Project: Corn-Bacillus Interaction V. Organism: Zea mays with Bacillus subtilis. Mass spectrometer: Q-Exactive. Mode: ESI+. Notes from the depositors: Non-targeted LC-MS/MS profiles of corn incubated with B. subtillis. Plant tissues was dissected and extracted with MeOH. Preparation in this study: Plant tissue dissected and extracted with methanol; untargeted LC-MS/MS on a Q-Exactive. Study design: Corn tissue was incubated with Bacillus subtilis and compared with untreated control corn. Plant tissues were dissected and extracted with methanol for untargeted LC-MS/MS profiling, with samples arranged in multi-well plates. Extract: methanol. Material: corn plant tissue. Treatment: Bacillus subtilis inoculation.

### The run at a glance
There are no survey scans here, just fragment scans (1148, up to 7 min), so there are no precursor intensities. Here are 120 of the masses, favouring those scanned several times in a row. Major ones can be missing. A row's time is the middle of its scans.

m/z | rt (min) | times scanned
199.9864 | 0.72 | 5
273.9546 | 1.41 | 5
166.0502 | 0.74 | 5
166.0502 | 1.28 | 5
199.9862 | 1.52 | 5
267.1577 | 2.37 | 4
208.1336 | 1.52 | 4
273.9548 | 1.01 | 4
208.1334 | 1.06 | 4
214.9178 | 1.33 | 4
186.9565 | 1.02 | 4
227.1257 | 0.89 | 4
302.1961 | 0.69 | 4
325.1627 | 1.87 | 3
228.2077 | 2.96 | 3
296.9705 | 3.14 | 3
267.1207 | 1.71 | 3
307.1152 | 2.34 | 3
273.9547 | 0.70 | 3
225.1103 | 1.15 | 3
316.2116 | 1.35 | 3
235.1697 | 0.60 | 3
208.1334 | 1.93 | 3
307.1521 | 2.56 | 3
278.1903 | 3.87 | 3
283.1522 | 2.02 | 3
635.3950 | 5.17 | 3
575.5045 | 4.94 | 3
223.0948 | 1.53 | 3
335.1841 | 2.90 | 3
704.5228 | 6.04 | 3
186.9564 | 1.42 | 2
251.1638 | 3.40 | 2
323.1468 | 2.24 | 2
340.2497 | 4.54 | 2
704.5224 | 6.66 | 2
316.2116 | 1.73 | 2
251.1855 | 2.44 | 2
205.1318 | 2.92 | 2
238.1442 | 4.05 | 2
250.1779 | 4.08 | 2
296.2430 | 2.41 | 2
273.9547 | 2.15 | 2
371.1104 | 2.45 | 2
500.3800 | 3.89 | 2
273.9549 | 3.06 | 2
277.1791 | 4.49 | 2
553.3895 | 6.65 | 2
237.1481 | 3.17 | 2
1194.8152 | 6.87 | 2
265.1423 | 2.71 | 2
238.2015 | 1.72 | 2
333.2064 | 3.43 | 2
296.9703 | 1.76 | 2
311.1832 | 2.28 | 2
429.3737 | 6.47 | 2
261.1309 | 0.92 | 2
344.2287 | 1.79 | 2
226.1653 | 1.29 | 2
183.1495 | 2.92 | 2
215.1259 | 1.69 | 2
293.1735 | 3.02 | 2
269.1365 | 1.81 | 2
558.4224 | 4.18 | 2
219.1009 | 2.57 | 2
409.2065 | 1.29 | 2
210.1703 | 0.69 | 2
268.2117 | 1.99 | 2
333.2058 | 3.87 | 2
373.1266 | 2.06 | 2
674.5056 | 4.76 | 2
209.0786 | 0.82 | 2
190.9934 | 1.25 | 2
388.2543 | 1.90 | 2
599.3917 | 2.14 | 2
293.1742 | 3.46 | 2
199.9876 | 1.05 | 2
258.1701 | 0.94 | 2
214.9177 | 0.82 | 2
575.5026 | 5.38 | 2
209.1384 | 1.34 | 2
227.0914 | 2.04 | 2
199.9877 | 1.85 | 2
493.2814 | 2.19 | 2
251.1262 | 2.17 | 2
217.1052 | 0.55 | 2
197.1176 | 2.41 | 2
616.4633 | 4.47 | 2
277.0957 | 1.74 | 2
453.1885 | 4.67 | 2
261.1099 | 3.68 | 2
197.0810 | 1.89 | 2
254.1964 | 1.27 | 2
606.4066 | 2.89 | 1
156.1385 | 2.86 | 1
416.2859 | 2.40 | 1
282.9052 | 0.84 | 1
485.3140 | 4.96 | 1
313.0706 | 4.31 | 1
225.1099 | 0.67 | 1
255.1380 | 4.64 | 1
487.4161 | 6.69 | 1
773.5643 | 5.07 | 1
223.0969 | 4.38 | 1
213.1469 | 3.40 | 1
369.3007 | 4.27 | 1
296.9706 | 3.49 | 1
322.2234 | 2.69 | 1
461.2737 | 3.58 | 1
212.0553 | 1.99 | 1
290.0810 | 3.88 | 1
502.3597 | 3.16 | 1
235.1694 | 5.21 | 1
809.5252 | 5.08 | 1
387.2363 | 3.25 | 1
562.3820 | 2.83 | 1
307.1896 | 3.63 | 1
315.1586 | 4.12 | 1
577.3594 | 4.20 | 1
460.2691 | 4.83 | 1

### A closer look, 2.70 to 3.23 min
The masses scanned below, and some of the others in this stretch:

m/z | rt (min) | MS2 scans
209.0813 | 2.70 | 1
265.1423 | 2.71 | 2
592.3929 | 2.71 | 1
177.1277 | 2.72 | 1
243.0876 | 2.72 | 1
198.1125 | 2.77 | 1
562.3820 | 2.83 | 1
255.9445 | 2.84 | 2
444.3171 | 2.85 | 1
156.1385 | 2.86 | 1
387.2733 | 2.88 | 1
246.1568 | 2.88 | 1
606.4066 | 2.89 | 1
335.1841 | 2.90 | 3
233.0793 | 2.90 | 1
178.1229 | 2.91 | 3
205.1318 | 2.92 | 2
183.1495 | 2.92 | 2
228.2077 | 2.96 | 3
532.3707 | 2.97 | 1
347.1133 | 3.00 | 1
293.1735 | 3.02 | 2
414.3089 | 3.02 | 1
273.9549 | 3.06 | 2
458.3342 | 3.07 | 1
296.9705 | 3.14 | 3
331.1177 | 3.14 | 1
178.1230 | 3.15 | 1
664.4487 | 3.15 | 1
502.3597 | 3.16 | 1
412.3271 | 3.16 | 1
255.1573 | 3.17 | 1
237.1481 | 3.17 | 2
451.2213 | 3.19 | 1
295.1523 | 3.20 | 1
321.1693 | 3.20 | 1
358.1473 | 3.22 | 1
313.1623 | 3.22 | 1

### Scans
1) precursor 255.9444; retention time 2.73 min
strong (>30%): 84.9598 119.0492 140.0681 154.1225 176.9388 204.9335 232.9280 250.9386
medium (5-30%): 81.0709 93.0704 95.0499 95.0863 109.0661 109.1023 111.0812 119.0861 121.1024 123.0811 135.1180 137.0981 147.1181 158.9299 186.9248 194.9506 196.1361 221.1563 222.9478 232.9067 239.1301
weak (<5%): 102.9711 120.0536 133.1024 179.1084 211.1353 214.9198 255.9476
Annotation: Likely inorganic or metal-containing ion. Confidence 0.80.

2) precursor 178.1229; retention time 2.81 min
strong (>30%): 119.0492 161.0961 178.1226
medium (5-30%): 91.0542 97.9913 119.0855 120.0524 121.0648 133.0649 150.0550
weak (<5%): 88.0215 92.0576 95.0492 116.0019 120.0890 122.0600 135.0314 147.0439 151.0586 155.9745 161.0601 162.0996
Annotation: Ion formula C11H16NO+; adduct and structure open. Confidence 1.00.
Annotated peaks: m/z 91.0542 C7H7+; m/z 95.0492 C6H7O+; m/z 119.0492 C8H7O+; m/z 119.0855 C9H11+; m/z 121.0648 C8H9O+; m/z 122.0600 C7H8NO+; m/z 133.0649 C9H9O+; m/z 161.0961 C11H13O+; m/z 178.1226 C11H16NO+ (precursor)

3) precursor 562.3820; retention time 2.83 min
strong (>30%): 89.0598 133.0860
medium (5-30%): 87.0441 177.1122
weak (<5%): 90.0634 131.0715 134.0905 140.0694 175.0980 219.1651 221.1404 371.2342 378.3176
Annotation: Ion C25H56NO12+, likely [M+NH4]+ of C25H52O12; structure open. Confidence 0.96.
Annotated peaks: m/z 87.0441 C4H7O2+; m/z 89.0598 C4H9O2+; m/z 133.0860 C6H13O3+; m/z 177.1122 C8H17O4+
Candidates for C25H52O12 [M+NH4]+, with the chance of each: CC(C)OCCOCCOCCOCCOCCOCCOCCOCCOCCOCCOCCO 0.06; CCOCCOCCOCCOCCOCCOCCOCCOCCOCCOCCOCCOC 0.05; CC(COCCOCCOCCOCCOCCO)OCC(C)OCC(C)OCCOCCOCCO (in silico) 0.04; something else 0.85

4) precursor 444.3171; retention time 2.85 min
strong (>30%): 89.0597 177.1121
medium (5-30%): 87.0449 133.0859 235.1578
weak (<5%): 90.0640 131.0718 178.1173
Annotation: Ion C20H46NO9+, likely [M+NH4]+ of C20H42O9; structure open. Confidence 0.99. Likely class: Organooxygen compounds.
Annotated peaks: m/z 87.0449 C4H7O2+; m/z 89.0597 C4H9O2+; m/z 133.0859 C6H13O3+; m/z 177.1121 C8H17O4+
Candidates for C20H42O9 [M+NH4]+, with the chance of each: CC(O)COC(C)COC(C)COC(C)COCCOCCOCCOCCO (in silico) 0.12; CC(CO)OCC(C)OCC(C)OCC(C)OCCOCCOCCOCCO (in silico) 0.09; something else 0.79

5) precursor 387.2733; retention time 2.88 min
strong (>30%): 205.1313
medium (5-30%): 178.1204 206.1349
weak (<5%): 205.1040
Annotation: Ion formula C20H36N4NaO2+; adduct and structure open. Confidence 0.98.
Annotated peaks: m/z 178.1204 C9H17NNaO+; m/z 205.1313 C10H18N2NaO+

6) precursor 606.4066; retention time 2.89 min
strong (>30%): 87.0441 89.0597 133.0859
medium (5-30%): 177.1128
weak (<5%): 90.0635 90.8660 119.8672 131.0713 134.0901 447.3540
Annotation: Ion C27H60NO13+, likely [M+NH4]+ of C27H56O13; structure open. Confidence 0.98.
Annotated peaks: m/z 87.0441 C4H7O2+; m/z 89.0597 C4H9O2+; m/z 133.0859 C6H13O3+; m/z 177.1128 C8H17O4+

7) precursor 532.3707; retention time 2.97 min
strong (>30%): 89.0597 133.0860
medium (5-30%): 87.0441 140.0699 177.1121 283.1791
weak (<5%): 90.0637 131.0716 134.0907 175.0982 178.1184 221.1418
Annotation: Ion C24H54NO11+, likely [M+NH4]+ of C24H50O11; structure open. Confidence 0.96. Likely class: Organooxygen compounds.
Annotated peaks: m/z 87.0441 C4H7O2+; m/z 89.0597 C4H9O2+; m/z 133.0860 C6H13O3+; m/z 177.1121 C8H17O4+
Candidates for C24H50O11 [M+NH4]+, with the chance of each: CC(CO)OCC(C)OCC(C)OCC(C)OCCOCCOCCOCCOCCOCCO (in silico) 0.08; CCCCOCCOCCOCCOCCOCCOCCOCCOCCOCCOCCO 0.08; CCC(C)OCCOCCOCCOCCOCCOCCOCCOCCOCCOCCO 0.04; something else 0.80

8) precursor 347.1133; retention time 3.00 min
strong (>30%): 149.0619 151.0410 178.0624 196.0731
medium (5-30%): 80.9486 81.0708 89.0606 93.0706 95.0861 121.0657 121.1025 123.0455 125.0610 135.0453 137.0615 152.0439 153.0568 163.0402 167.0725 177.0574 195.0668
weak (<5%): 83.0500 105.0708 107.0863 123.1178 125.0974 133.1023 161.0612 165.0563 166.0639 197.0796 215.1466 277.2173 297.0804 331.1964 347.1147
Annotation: Small ions: 95.0861 C7H11+, 93.0706 C7H9+.

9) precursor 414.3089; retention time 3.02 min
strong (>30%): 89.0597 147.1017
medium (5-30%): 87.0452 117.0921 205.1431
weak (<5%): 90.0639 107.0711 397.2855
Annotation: Ion C19H44NO8+, likely [M+NH4]+ of C19H40O8; structure open. Confidence 0.96.
Annotated peaks: m/z 89.0597 C4H9O2+; m/z 147.1017 C7H15O3+; m/z 205.1431 C10H21O4+

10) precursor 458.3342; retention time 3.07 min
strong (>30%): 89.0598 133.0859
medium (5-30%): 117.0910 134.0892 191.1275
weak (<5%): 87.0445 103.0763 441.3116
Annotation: Ion C21H48NO9+, likely [M+NH4]+ of C21H44O9; structure open. Confidence 0.96.
Annotated peaks: m/z 89.0598 C4H9O2+; m/z 103.0763 C5H11O2+; m/z 117.0910 C6H13O2+; m/z 133.0859 C6H13O3+; m/z 191.1275 C9H19O4+
Candidates for C21H44O9 [M+NH4]+, with the chance of each: CC(CO)OCC(C)OCC(C)OCC(C)OCC(C)OCCOCCOCCO (in silico) 0.09; CC(O)COC(C)COC(C)COC(C)COC(C)COCCOCCOCCO (in silico) 0.04; something else 0.87

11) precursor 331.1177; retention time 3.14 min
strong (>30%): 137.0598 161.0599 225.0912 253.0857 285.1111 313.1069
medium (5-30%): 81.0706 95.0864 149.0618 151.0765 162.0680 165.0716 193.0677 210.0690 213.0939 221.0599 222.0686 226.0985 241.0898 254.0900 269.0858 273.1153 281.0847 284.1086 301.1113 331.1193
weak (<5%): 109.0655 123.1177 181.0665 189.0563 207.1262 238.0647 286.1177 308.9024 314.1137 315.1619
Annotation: Ion C18H19O6+, likely [M+H]+ of C18H18O6; structure open. Confidence 0.98.
Annotated peaks: m/z 81.0706 C6H9+; m/z 95.0864 C7H11+; m/z 137.0598 C8H9O2+; m/z 161.0599 C10H9O2+; m/z 221.0599 C15H9O2+; m/z 225.0912 C15H13O2+; m/z 226.0985 C15H14O2+•; m/z 253.0857 C16H13O3+; m/z 285.1111 C17H17O4+; m/z 313.1069 C18H17O5+; m/z 331.1193 C18H19O6+ (precursor)
Candidates for C18H18O6 [M+H]+, with the chance of each: Ficusal, COc1cc(C2Oc3c(OC)cc(C=O)cc3C2CO)ccc1O 0.34; COc1cc(O)cc(C2Oc3c(OC)cc(C=O)cc3C2CO)c1 0.05; 3,4-bis(4-hydroxy-3-methoxyphenyl)oxolan-2-one, COc1cc(C2COC(=O)C2c2ccc(O)c(OC)c2)ccc1O 0.05; something else 0.56

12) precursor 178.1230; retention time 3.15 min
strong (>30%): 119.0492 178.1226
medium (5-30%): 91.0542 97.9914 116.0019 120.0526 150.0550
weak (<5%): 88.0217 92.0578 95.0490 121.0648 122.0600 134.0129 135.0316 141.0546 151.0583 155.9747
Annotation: Ion formula C11H16NO+; adduct and structure open. Confidence 0.96.
Annotated peaks: m/z 91.0542 C7H7+; m/z 95.0490 C6H7O+; m/z 119.0492 C8H7O+; m/z 122.0600 C7H8NO+; m/z 178.1226 C11H16NO+ (precursor)

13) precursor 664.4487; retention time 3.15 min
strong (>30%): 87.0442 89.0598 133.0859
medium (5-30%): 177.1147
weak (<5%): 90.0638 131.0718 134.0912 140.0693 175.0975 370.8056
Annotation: Ion C30H66NO14+, likely [M+NH4]+ of C30H62O14; structure open. Confidence 0.95. Likely class: Organooxygen compounds.
Annotated peaks: m/z 87.0442 C4H7O2+; m/z 89.0598 C4H9O2+; m/z 133.0859 C6H13O3+; m/z 177.1147 C11H15NO+•

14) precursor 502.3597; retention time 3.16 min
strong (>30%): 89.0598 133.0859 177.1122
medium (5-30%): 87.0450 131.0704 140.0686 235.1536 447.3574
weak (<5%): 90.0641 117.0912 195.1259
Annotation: Ion C23H52NO10+, likely [M+NH4]+ of C23H48O10; structure open. Confidence 0.91. Likely class: Organooxygen compounds.
Annotated peaks: m/z 87.0450 C4H7O2+; m/z 89.0598 C4H9O2+; m/z 131.0704 C6H11O3+; m/z 133.0859 C6H13O3+; m/z 177.1122 C8H17O4+; m/z 235.1536 C11H23O5+
Candidates for C23H48O10 [M+NH4]+, with the chance of each: CC(CO)OCC(C)OCC(C)OCC(C)OCC(C)OCCOCCOCCOCCO (in silico) 0.09; CC(O)COC(C)COC(C)COC(C)COC(C)COCCOCCOCCOCCO (in silico) 0.08; something else 0.83

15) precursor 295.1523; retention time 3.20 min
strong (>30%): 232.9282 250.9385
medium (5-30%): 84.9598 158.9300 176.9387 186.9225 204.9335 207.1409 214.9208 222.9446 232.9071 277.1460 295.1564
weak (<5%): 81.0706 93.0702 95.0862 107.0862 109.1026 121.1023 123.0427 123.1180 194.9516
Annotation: Ion C14H24NaO5+, likely [M+Na]+ of C14H24O5; structure open. Some main peaks are unassigned, so the spectrum may be mixed.

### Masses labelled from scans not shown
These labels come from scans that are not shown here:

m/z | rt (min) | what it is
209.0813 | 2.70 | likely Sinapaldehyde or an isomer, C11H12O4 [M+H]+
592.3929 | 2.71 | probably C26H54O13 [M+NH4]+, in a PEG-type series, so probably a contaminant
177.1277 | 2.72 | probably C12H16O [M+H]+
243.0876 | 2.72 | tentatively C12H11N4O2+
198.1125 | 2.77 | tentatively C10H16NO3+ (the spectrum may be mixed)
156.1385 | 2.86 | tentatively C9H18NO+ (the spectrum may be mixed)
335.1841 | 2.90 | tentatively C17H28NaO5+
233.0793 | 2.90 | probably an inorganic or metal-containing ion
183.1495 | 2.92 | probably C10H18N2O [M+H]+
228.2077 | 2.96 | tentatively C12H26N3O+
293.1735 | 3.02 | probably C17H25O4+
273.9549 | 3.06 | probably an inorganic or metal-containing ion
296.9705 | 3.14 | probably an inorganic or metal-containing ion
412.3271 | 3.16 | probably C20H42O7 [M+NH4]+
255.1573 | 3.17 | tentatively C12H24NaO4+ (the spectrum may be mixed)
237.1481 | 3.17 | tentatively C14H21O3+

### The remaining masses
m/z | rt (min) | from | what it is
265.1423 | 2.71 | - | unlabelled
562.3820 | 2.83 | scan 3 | probably C25H52O12 [M+NH4]+, in a PEG-type series, so probably a contaminant
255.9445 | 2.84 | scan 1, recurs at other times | probably an inorganic or metal-containing ion (perhaps background, or a peak's tail)
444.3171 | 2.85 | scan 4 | probably C20H42O9 [M+NH4]+, in a PEG-type series, so probably a contaminant
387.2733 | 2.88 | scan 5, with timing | probably [2M+Na]+ of the molecule that gives 183.1495 (C10H18N2O)
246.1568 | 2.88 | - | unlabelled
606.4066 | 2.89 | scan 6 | probably C27H56O13 [M+NH4]+, in a PEG-type series, so probably a contaminant
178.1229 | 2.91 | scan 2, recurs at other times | C11H16NO+ (perhaps background, or a peak's tail)
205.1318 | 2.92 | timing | probably [M+Na]+ of the molecule that gives 183.1495 (C10H18N2O)
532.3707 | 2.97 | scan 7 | probably C24H50O11 [M+NH4]+, in a PEG-type series, so probably a contaminant
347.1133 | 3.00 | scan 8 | unlabelled
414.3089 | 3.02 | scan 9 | probably C19H40O8 [M+NH4]+, in a PEG-type series, so probably a contaminant
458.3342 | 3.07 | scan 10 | probably C21H44O9 [M+NH4]+, in a PEG-type series, so probably a contaminant
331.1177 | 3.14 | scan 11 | probably C18H18O6 [M+H]+
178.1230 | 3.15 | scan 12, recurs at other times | C11H16NO+ (perhaps background, or a peak's tail)
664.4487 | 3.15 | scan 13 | probably C30H62O14 [M+NH4]+, in a PEG-type series, so probably a contaminant
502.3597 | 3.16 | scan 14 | probably C23H48O10 [M+NH4]+, in a PEG-type series, so probably a contaminant
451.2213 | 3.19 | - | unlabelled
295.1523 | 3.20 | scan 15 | probably C14H24O5 [M+Na]+ (the spectrum may be mixed)
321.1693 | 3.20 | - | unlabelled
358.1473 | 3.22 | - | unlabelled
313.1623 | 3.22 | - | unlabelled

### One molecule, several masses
- At 2.92 min, 3 masses probably come from one molecule, C10H18N2O: 183.1495 [M+H]+, 205.1318 [M+Na]+ and 387.2733 [2M+Na]+.